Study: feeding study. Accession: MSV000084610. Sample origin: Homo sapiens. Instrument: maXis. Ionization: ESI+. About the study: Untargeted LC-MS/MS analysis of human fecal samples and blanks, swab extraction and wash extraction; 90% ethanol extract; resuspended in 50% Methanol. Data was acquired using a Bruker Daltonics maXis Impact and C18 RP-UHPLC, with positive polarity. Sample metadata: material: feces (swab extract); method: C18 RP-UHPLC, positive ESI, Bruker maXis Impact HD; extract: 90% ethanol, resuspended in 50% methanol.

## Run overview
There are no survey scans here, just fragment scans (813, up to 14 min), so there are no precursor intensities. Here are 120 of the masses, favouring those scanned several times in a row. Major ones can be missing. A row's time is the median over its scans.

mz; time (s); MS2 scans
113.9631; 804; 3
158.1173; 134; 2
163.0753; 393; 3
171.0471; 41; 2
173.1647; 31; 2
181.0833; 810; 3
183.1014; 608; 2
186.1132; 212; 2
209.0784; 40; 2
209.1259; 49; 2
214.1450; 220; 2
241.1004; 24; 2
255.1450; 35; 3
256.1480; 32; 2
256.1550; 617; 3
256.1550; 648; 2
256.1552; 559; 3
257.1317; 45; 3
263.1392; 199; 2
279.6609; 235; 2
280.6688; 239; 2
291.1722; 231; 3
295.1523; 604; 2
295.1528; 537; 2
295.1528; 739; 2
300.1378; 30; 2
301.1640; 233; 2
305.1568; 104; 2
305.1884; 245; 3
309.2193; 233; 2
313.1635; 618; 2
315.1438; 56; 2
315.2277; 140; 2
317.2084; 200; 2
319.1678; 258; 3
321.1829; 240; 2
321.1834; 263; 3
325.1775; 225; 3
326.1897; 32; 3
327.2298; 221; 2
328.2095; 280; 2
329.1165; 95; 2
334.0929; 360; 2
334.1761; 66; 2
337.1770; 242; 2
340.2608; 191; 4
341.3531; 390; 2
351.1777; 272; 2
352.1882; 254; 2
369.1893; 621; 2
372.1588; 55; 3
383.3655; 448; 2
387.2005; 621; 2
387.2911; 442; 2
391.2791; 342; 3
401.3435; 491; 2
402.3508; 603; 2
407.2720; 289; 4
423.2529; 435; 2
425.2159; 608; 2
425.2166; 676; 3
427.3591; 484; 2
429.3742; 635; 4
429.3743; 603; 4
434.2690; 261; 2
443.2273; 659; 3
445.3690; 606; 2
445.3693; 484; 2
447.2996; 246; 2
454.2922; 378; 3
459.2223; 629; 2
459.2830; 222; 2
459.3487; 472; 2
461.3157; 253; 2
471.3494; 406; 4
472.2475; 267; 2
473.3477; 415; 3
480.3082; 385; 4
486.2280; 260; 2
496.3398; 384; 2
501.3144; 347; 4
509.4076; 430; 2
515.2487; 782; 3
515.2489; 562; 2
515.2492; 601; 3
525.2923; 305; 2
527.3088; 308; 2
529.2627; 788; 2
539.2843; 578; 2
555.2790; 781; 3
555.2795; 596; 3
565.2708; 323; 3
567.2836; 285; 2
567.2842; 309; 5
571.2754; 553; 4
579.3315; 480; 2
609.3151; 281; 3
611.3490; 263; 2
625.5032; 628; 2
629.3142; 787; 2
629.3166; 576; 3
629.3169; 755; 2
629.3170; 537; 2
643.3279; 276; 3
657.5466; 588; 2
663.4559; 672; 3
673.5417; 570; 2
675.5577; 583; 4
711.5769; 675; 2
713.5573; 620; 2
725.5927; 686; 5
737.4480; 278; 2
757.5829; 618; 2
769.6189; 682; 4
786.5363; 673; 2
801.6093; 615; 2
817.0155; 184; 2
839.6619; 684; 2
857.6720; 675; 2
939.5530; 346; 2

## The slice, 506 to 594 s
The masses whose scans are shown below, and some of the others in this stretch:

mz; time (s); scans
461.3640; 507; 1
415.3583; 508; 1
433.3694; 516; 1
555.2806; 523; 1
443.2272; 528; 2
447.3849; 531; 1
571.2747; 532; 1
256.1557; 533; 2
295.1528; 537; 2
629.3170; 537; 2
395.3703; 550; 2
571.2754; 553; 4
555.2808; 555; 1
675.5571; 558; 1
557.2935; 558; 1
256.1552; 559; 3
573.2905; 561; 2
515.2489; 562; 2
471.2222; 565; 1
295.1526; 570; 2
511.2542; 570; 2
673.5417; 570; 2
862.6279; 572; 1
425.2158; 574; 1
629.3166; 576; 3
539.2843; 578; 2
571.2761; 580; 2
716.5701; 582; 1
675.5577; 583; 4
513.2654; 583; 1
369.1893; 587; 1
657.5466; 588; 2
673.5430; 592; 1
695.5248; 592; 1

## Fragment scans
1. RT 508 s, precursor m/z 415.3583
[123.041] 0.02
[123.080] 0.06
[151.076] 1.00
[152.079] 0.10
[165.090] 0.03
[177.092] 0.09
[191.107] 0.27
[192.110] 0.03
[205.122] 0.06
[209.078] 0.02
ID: Ion C28H47O2+, likely [M+H]+ of C28H46O2; structure open. Class: Prenol lipids.
Assigned peaks: m/z 151.076 C9H11O2+ | m/z 177.092 C11H13O2+ | m/z 191.107 C12H15O2+ | m/z 205.122 C13H17O2+
Candidates for C28H46O2 [M+H]+, with the chance of each: CC(C)=CCCC(C)CCCC(C)CCCC1(C)CCc2cc(O)c(C)c(C)c2O1, p=15% | CC(C)=CCCC(C)CCCC(C)CCCC1(C)CCc2c(C)c(O)cc(C)c2O1, p=13% | not listed, p=72%

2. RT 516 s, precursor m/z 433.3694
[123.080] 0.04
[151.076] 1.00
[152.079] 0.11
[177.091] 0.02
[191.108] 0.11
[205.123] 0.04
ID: Ion C28H49O3+, likely [M+H]+ of C28H48O3; structure open. Class: Prenol lipids.
Assigned peaks: m/z 151.076 C9H11O2+ | m/z 191.108 C12H15O2+ | m/z 205.123 C13H17O2+

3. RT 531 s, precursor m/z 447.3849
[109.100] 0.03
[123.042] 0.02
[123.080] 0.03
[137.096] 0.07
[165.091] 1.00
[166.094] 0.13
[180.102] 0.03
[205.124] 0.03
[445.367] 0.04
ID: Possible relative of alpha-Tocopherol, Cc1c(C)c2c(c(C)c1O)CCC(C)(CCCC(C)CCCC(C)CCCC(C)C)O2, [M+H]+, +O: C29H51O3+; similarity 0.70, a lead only.

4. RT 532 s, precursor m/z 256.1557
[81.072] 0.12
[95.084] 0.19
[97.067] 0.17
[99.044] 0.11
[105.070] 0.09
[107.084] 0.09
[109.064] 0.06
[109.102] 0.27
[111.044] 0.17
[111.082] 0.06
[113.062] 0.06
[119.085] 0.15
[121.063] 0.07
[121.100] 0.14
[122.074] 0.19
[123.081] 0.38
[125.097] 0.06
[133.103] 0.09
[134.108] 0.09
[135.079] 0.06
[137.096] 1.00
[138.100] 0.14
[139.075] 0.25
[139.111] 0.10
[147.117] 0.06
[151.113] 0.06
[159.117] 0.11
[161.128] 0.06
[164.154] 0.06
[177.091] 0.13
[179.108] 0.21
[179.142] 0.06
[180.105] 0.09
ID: Ion formula C13H22NO4+; adduct and structure open.
Assigned peaks: m/z 81.072 C6H9+ | m/z 95.084 C7H11+ | m/z 99.044 C5H7O2+ | m/z 105.070 C8H9+ | m/z 107.084 C8H11+ | m/z 109.064 C7H9O+ | m/z 109.102 C8H13+ | m/z 111.044 C6H7O2+ | m/z 111.082 C7H11O+ | m/z 119.085 C9H11+ | m/z 121.063 C8H9O+ | m/z 125.097 C8H13O+ | m/z 133.103 C10H13+ | m/z 135.079 C9H11O+ | m/z 137.096 C9H13O+ | m/z 139.075 C8H11O2+ | m/z 139.111 C9H15O+ | m/z 147.117 C11H15+ | m/z 151.113 C10H15O+ | m/z 159.117 C12H15+ | m/z 177.091 C11H13O2+ | m/z 179.108 C11H15O2+ | m/z 179.142 C12H19O+

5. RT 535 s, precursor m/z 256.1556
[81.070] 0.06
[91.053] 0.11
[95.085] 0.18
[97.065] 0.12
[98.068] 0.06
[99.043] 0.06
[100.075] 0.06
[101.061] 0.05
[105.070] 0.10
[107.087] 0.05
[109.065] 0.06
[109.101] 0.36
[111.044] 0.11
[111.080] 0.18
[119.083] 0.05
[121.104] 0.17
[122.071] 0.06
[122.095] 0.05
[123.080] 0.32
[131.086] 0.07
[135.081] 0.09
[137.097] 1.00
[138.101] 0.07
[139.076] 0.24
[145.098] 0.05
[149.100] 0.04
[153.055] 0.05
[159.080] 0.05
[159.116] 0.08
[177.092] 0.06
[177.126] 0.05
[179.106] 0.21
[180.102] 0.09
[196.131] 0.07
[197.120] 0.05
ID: Ion formula C13H22NO4+; adduct and structure open.
Assigned peaks: m/z 81.070 C6H9+ | m/z 91.053 C7H7+ | m/z 95.085 C7H11+ | m/z 97.065 C6H9O+ | m/z 99.043 C5H7O2+ | m/z 100.075 C5H10NO+ | m/z 101.061 C5H9O2+ | m/z 105.070 C8H9+ | m/z 107.087 C8H11+ | m/z 109.065 C7H9O+ | m/z 109.101 C8H13+ | m/z 111.044 C6H7O2+ | m/z 111.080 C7H11O+ | m/z 122.095 C8H12N+ | m/z 131.086 C10H11+ | m/z 135.081 C9H11O+ | m/z 137.097 C9H13O+ | m/z 139.076 C8H11O2+ | m/z 153.055 C8H9O3+ | m/z 159.080 C11H11O+ | m/z 159.116 C12H15+ | m/z 177.092 C11H13O2+ | m/z 177.126 C12H17O+ | m/z 179.106 C11H15O2+ | m/z 180.102 C10H14NO2+ | m/z 196.131 C11H18NO2+

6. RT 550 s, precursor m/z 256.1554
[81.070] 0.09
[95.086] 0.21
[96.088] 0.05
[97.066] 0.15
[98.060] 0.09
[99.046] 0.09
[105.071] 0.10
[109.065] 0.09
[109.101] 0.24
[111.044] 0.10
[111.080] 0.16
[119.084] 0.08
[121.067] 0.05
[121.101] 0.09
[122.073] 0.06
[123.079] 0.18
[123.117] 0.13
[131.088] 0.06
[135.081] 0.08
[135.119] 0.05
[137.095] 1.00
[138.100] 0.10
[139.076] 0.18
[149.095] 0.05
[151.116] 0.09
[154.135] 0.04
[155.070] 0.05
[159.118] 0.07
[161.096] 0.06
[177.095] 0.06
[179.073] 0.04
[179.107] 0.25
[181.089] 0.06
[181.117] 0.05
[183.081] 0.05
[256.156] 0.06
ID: Ion formula C13H22NO4+; adduct and structure open.
Assigned peaks: m/z 81.070 C6H9+ | m/z 95.086 C7H11+ | m/z 97.066 C6H9O+ | m/z 98.060 C5H8NO+ | m/z 105.071 C8H9+ | m/z 109.065 C7H9O+ | m/z 109.101 C8H13+ | m/z 111.044 C6H7O2+ | m/z 111.080 C7H11O+ | m/z 119.084 C9H11+ | m/z 123.117 C9H15+ | m/z 135.081 C9H11O+ | m/z 137.095 C9H13O+ | m/z 139.076 C8H11O2+ | m/z 149.095 C10H13O+ | m/z 155.070 C8H11O3+ | m/z 159.118 C12H15+ | m/z 161.096 C11H13O+ | m/z 179.107 C11H15O2+ | m/z 256.156 C13H22NO4+ (precursor)

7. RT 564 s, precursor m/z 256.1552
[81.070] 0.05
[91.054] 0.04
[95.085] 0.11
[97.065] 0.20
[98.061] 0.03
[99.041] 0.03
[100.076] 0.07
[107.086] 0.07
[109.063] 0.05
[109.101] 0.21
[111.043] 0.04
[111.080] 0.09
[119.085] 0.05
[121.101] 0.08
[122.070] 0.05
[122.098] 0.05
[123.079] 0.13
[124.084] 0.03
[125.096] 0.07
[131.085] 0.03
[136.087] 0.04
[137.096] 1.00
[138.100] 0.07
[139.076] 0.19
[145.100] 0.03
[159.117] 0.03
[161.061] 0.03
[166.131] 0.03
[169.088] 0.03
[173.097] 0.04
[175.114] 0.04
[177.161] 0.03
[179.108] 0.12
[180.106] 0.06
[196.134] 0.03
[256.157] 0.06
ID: Ion formula C13H22NO4+; adduct and structure open.
Assigned peaks: m/z 81.070 C6H9+ | m/z 91.054 C7H7+ | m/z 95.085 C7H11+ | m/z 97.065 C6H9O+ | m/z 100.076 C5H10NO+ | m/z 107.086 C8H11+ | m/z 109.063 C7H9O+ | m/z 109.101 C8H13+ | m/z 111.043 C6H7O2+ | m/z 111.080 C7H11O+ | m/z 119.085 C9H11+ | m/z 122.098 C8H12N+ | m/z 125.096 C8H13O+ | m/z 137.096 C9H13O+ | m/z 139.076 C8H11O2+ | m/z 179.108 C11H15O2+ | m/z 256.157 C13H22NO4+ (precursor)

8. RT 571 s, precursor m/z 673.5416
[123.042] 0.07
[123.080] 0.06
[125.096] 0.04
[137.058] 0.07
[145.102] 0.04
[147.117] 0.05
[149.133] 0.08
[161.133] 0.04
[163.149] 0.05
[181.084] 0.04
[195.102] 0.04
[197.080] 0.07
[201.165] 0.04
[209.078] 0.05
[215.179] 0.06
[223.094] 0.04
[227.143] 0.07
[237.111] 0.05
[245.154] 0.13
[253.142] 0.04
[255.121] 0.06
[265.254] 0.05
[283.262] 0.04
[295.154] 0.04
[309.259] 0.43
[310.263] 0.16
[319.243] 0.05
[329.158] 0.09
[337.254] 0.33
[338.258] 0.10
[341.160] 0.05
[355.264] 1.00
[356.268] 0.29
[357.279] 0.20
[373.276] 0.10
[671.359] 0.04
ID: Ion C42H73O6+, likely [M+H]+ of C42H72O6; structure open.
Assigned peaks: m/z 125.096 C8H13O+ | m/z 145.102 C11H13+ | m/z 147.117 C11H15+ | m/z 149.133 C11H17+ | m/z 161.133 C12H17+ | m/z 163.149 C12H19+ | m/z 181.084 C10H13O3+ | m/z 195.102 C11H15O3+ | m/z 197.080 C10H13O4+ | m/z 215.179 C16H23+ | m/z 227.143 C16H19O+ | m/z 237.111 C13H17O4+ | m/z 245.154 C16H21O2+ | m/z 253.142 C14H21O4+ | m/z 255.121 C13H19O5+ | m/z 265.254 C18H33O+ | m/z 283.262 C18H35O2+ | m/z 295.154 C16H23O5+ | m/z 309.259 C23H33+ | m/z 319.243 C24H31+ | m/z 337.254 C24H33O+ | m/z 355.264 C24H35O2+ | m/z 357.279 C24H37O2+ | m/z 373.276 C24H37O3+
Candidates for C42H72O6 [M+H]+, with the chance of each: CCCCCCC(O)CCCCCCCCCCC(=O)OC1CCC2(C)C(CCC3C2CC(=O)C2(C)C(C(C)CCC(=O)O)CCC32)C1 (in silico), p=9% | CCCCCCCCC=CCCCCCCCC(=O)OC1CCC2(C)C(C1)CC(O)C1C2CC(O)C2(C)C(C(C)CCC(=O)O)CCC12, p=7% | not listed, p=84%

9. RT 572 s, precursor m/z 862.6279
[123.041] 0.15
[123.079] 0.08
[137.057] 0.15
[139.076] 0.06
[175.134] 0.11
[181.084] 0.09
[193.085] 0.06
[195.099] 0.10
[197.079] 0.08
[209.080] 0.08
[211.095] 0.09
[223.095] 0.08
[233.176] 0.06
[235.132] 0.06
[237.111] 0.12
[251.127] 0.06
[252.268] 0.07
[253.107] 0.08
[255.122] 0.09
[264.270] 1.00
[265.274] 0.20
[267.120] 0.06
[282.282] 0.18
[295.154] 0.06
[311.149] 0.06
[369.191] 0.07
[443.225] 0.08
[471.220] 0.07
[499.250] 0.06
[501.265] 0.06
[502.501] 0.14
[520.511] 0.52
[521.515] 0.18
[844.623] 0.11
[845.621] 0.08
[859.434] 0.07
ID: Ion C46H88NO13+, likely [M+H]+ of C46H87NO13; structure open. Class: Sphingolipids.
Assigned peaks: m/z 139.076 C8H11O2+ | m/z 175.134 C9H19O3+ | m/z 181.084 C10H13O3+ | m/z 193.085 C11H13O3+ | m/z 195.099 C11H15O3+ | m/z 197.079 C10H13O4+ | m/z 209.080 C11H13O4+ | m/z 211.095 C11H15O4+ | m/z 223.095 C12H15O4+ | m/z 233.176 C12H25O4+ | m/z 235.132 C14H19O3+ | m/z 237.111 C13H17O4+ | m/z 251.127 C14H19O4+ | m/z 252.268 C17H34N+ | m/z 253.107 C13H17O5+ | m/z 255.122 C13H19O5+ | m/z 264.270 C18H34N+ | m/z 267.120 C14H19O5+ | m/z 282.282 C18H36NO+ | m/z 295.154 C16H23O5+ | m/z 311.149 C16H23O6+ | m/z 369.191 C19H29O7+ | m/z 502.501 C34H64NO+ | m/z 520.511 C34H66NO2+ | m/z 844.623 C46H86NO12+

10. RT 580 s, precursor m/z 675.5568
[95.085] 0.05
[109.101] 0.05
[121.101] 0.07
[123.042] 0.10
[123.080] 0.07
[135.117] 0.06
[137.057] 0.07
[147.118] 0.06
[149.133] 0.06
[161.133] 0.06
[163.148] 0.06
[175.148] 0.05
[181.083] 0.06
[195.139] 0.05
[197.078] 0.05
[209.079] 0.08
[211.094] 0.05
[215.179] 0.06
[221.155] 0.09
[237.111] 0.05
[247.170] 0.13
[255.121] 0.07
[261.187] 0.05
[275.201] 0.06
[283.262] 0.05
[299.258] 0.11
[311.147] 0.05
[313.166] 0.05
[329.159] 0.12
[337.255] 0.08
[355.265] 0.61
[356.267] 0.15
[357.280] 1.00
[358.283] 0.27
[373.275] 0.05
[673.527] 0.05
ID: Ion C42H75O6+, likely [M+H]+ of C42H74O6; structure open. Class: Steroids and steroid derivatives. This scan alone may not settle the call.
Assigned peaks: m/z 95.085 C7H11+ | m/z 109.101 C8H13+ | m/z 135.117 C10H15+ | m/z 147.118 C11H15+ | m/z 149.133 C11H17+ | m/z 161.133 C12H17+ | m/z 163.148 C12H19+ | m/z 175.148 C13H19+ | m/z 195.139 C12H19O2+ | m/z 209.079 C11H13O4+ | m/z 215.179 C16H23+ | m/z 221.155 C14H21O2+ | m/z 237.111 C13H17O4+ | m/z 247.170 C16H23O2+ | m/z 255.121 C13H19O5+ | m/z 261.187 C17H25O2+ | m/z 275.201 C18H27O2+ | m/z 283.262 C18H35O2+ | m/z 299.258 C18H35O3+ | m/z 311.147 C16H23O6+ | m/z 313.166 C16H25O6+ | m/z 355.265 C24H35O2+ | m/z 357.280 C24H37O2+ | m/z 373.275 C24H37O3+
Candidates for C42H74O6 [M+H]+, with the chance of each: CCCCCCC(O)CCCCCCCCCCC(=O)OC1CCC2(C)C(CCC3C2CC(O)C2(C)C(C(C)CCC(=O)O)CCC32)C1 (in silico), p=7% | CCCCCCC(O)CCCCCCCCCCC(=O)OC1CCC2(C)C(C1)CC(O)C1C2CCC2(C)C(C(C)CCC(=O)O)CCC12 (in silico), p=5% | not listed, p=88%

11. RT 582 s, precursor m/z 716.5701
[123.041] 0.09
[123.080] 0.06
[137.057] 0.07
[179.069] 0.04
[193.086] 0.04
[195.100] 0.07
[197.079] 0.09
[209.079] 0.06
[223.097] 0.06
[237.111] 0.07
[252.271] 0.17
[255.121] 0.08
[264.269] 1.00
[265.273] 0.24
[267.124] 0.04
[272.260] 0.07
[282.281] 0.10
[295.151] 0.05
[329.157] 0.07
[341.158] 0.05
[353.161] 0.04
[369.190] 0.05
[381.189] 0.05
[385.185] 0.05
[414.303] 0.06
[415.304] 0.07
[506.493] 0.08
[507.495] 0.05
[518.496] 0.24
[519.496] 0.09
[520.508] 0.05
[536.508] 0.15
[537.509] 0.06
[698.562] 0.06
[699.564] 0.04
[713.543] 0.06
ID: [M+H]+ of HexCer 34:1;O3, C40H77NO9.
Assigned peaks: m/z 193.086 C11H13O3+ | m/z 195.100 C11H15O3+ | m/z 197.079 C10H13O4+ | m/z 209.079 C11H13O4+ | m/z 223.097 C12H15O4+ | m/z 237.111 C13H17O4+ | m/z 252.271 C17H34N+ | m/z 255.121 C13H19O5+ | m/z 264.269 C18H34N+ | m/z 272.260 C16H34NO2+ | m/z 282.281 C18H36NO+ | m/z 341.158 C17H25O7+ | m/z 353.161 C18H25O7+ | m/z 369.190 C19H29O7+ | m/z 385.185 C19H29O8+ | m/z 415.304 C23H43O6+ | m/z 506.493 C33H64NO2+ | m/z 507.495 C37H63+ | m/z 518.496 C34H64NO2+ | m/z 519.496 C38H63+ | m/z 520.508 C34H66NO2+ | m/z 536.508 C34H66NO3+ | m/z 698.562 C40H76NO8+

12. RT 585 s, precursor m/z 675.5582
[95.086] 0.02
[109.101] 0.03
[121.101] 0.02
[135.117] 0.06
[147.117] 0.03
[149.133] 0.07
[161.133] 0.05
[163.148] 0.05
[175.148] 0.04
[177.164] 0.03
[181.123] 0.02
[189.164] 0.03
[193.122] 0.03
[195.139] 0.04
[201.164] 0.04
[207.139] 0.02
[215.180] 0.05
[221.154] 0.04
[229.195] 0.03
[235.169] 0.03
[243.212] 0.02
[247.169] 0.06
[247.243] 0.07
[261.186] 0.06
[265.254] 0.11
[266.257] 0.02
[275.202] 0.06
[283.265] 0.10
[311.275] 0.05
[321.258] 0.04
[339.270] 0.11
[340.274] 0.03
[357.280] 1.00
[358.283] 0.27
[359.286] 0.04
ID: Ion formula C42H75O6+; adduct and structure open.
Assigned peaks: m/z 135.117 C10H15+ | m/z 149.133 C11H17+ | m/z 161.133 C12H17+ | m/z 163.148 C12H19+ | m/z 215.180 C16H23+ | m/z 221.154 C14H21O2+ | m/z 247.169 C16H23O2+ | m/z 247.243 C18H31+ | m/z 261.186 C17H25O2+ | m/z 265.254 C18H33O+ | m/z 275.202 C18H27O2+ | m/z 283.265 C18H35O2+ | m/z 311.275 C23H35+ | m/z 339.270 C24H35O+ | m/z 357.280 C24H37O2+

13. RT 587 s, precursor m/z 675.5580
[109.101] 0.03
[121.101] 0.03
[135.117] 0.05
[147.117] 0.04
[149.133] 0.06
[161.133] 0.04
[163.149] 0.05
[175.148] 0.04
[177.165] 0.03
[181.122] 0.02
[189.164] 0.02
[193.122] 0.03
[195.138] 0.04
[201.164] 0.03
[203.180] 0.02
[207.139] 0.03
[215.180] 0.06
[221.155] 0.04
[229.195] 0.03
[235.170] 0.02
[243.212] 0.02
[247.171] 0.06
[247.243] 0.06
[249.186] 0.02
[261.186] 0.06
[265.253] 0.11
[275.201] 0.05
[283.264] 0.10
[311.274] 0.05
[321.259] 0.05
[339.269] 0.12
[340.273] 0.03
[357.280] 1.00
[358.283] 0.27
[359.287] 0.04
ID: Ion formula C42H75O6+; adduct and structure open. Class: Steroids and steroid derivatives.
Assigned peaks: m/z 135.117 C10H15+ | m/z 149.133 C11H17+ | m/z 161.133 C12H17+ | m/z 163.149 C12H19+ | m/z 175.148 C13H19+ | m/z 195.138 C12H19O2+ | m/z 215.180 C16H23+ | m/z 247.171 C16H23O2+ | m/z 247.243 C18H31+ | m/z 261.186 C17H25O2+ | m/z 265.253 C18H33O+ | m/z 275.201 C18H27O2+ | m/z 283.264 C18H35O2+ | m/z 311.274 C23H35+ | m/z 321.259 C24H33+ | m/z 339.269 C24H35O+ | m/z 357.280 C24H37O2+

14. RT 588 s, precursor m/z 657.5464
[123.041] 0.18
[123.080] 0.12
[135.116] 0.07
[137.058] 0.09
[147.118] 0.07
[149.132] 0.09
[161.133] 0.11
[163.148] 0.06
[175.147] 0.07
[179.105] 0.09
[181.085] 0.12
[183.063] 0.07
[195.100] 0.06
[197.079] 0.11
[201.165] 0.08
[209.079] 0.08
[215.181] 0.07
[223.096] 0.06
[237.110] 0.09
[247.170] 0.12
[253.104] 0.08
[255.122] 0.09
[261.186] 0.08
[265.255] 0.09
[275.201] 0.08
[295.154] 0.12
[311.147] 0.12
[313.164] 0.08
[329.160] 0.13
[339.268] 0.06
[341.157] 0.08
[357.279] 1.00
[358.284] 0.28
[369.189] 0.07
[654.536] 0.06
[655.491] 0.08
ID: Tentative composition C42H73O5+.
Assigned peaks: m/z 135.116 C10H15+ | m/z 147.118 C11H15+ | m/z 149.132 C11H17+ | m/z 161.133 C12H17+ | m/z 163.148 C12H19+ | m/z 175.147 C13H19+ | m/z 179.105 C11H15O2+ | m/z 181.085 C10H13O3+ | m/z 183.063 C9H11O4+ | m/z 195.100 C11H15O3+ | m/z 197.079 C10H13O4+ | m/z 201.165 C15H21+ | m/z 209.079 C11H13O4+ | m/z 215.181 C16H23+ | m/z 223.096 C12H15O4+ | m/z 237.110 C13H17O4+ | m/z 247.170 C16H23O2+ | m/z 253.104 C13H17O5+ | m/z 255.122 C13H19O5+ | m/z 261.186 C17H25O2+ | m/z 265.255 C18H33O+ | m/z 275.201 C18H27O2+ | m/z 295.154 C16H23O5+ | m/z 339.268 C24H35O+ | m/z 357.279 C24H37O2+
Candidates for C42H72O5 [M+H]+, with the chance of each: CCCCCCCCC=CCCCCCCCC(=O)OC1CCC2(C)C(CCC3C2CC(O)C2(C)C(C(C)CCC(=O)O)CCC32)C1, p=12% | CCCCCCCCC=CCCCCCCCC(=O)OC1CC2CC(O)CCC2(C)C2CCC3(C)C(C(C)CCC(=O)O)CCC3C12, p=8% | CCCCCCCCC=CCCCCCCCC(=O)OC1CCC2(C)C(C1)CC(O)C1C2CCC2(C)C(C(C)CCC(=O)O)CCC12 (in silico), p=4% | not listed, p=76%

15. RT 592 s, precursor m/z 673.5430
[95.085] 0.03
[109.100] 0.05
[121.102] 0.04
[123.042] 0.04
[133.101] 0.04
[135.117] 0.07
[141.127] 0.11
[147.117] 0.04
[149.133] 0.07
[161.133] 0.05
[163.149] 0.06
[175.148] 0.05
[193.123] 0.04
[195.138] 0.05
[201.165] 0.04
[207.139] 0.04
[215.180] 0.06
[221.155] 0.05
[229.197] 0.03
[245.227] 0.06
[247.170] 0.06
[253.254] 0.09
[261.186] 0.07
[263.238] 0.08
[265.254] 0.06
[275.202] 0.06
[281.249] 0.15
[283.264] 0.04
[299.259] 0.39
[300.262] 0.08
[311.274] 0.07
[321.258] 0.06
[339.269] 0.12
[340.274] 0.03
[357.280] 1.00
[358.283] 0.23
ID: [M+H]+ of C42H72O6; a weak lead is CCCCCCCCC=CCCCCCCCC(=O)OC1CCC2(C)C(C1)CC(O)C1C2CC(O)C2(C)C(C(C)CCC(=O)O)CCC12 or something close to it.
Assigned peaks: m/z 109.100 C8H13+ | m/z 135.117 C10H15+ | m/z 141.127 C9H17O+ | m/z 147.117 C11H15+ | m/z 149.133 C11H17+ | m/z 161.133 C12H17+ | m/z 163.149 C12H19+ | m/z 175.148 C13H19+ | m/z 195.138 C12H19O2+ | m/z 207.139 C13H19O2+ | m/z 215.180 C16H23+ | m/z 221.155 C14H21O2+ | m/z 245.227 C18H29+ | m/z 247.170 C16H23O2+ | m/z 253.254 C17H33O+ | m/z 261.186 C17H25O2+ | m/z 263.238 C18H31O+ | m/z 265.254 C18H33O+ | m/z 275.202 C18H27O2+ | m/z 281.249 C18H33O2+ | m/z 283.264 C18H35O2+ | m/z 299.259 C18H35O3+ | m/z 311.274 C23H35+ | m/z 321.258 C24H33+ | m/z 339.269 C24H35O+ | m/z 357.280 C24H37O2+

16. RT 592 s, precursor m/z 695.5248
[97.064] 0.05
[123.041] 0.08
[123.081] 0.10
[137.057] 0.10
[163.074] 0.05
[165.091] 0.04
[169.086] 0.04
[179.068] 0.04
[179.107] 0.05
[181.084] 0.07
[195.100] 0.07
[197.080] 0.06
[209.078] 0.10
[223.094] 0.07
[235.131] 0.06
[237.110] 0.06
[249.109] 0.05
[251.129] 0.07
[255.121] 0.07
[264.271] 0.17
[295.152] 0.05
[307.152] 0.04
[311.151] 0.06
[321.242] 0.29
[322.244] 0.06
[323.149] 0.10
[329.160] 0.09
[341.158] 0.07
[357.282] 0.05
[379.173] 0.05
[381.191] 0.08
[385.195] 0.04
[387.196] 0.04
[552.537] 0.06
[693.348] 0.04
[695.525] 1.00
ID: Comes out with scan 15, and the two masses fit one molecule, C42H72O6, as [M+H]+ there and [M+Na]+ here. [M+Na]+ of C42H72O6; a weak lead is CCCCCCCCC=CCCCCCCCC(=O)OC1CCC2(C)C(C1)CC(O)C1C2CC(O)C2(C)C(C(C)CCC(=O)O)CCC12 or something close to it. This ion alone may not settle the call.
Assigned peaks: m/z 97.064 C6H9O+ | m/z 137.057 C6H10NaO2+ | m/z 165.091 C10H13O2+ | m/z 169.086 C9H13O3+ | m/z 179.068 C8H12NaO3+ | m/z 179.107 C11H15O2+ | m/z 181.084 C8H14NaO3+ | m/z 209.078 C9H14NaO4+ | m/z 251.129 C14H19O4+ | m/z 311.151 C16H23O6+ | m/z 357.282 C24H37O2+ | m/z 385.195 C21H30NaO5+ | m/z 695.525 C42H72NaO6+ (precursor)

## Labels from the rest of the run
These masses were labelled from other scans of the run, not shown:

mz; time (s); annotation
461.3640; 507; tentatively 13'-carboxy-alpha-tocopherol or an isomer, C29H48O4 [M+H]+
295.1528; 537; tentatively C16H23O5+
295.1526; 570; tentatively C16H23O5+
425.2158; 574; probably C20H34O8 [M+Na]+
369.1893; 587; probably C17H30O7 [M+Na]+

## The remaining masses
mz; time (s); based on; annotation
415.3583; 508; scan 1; probably C28H46O2 [M+H]+
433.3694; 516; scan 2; probably C28H48O3 [M+H]+
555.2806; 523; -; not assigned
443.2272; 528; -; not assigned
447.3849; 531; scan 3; not assigned
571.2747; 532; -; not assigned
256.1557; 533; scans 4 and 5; C13H22NO4+
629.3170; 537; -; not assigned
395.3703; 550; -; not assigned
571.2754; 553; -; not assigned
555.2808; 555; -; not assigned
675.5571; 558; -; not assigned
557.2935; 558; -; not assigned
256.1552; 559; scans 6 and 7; C13H22NO4+
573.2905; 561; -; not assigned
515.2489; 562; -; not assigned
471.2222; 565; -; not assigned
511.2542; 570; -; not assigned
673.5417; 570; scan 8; probably C42H72O6 [M+H]+
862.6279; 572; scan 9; probably C46H87NO13 [M+H]+
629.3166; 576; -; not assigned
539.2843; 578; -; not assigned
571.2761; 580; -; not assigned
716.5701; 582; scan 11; HexCer 34:1;O3, C40H77NO9 [M+H]+
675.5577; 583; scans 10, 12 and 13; probably C42H74O6 [M+H]+
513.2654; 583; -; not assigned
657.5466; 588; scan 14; tentatively C42H73O5+
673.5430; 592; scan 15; tentatively CCCCCCCCC=CCCCCCCCC(=O)OC1CCC2(C)C(C1)CC(O)C1C2CC(O)C2(C)C(C(C)CCC(=O)O)CCC12 or an isomer, C42H72O6 [M+H]+
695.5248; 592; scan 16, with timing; probably [M+Na]+ of the molecule that gives 673.5430 (C42H72O6)

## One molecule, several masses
- At 592 s, 2 masses probably come from one molecule, tentatively CCCCCCCCC=CCCCCCCCC(=O)OC1CCC2(C)C(C1)CC(O)C1C2CC(O)C2(C)C(C(C)CCC(=O)O)CCC12 or an isomer (C42H72O6): 673.5430 [M+H]+ and 695.5248 [M+Na]+.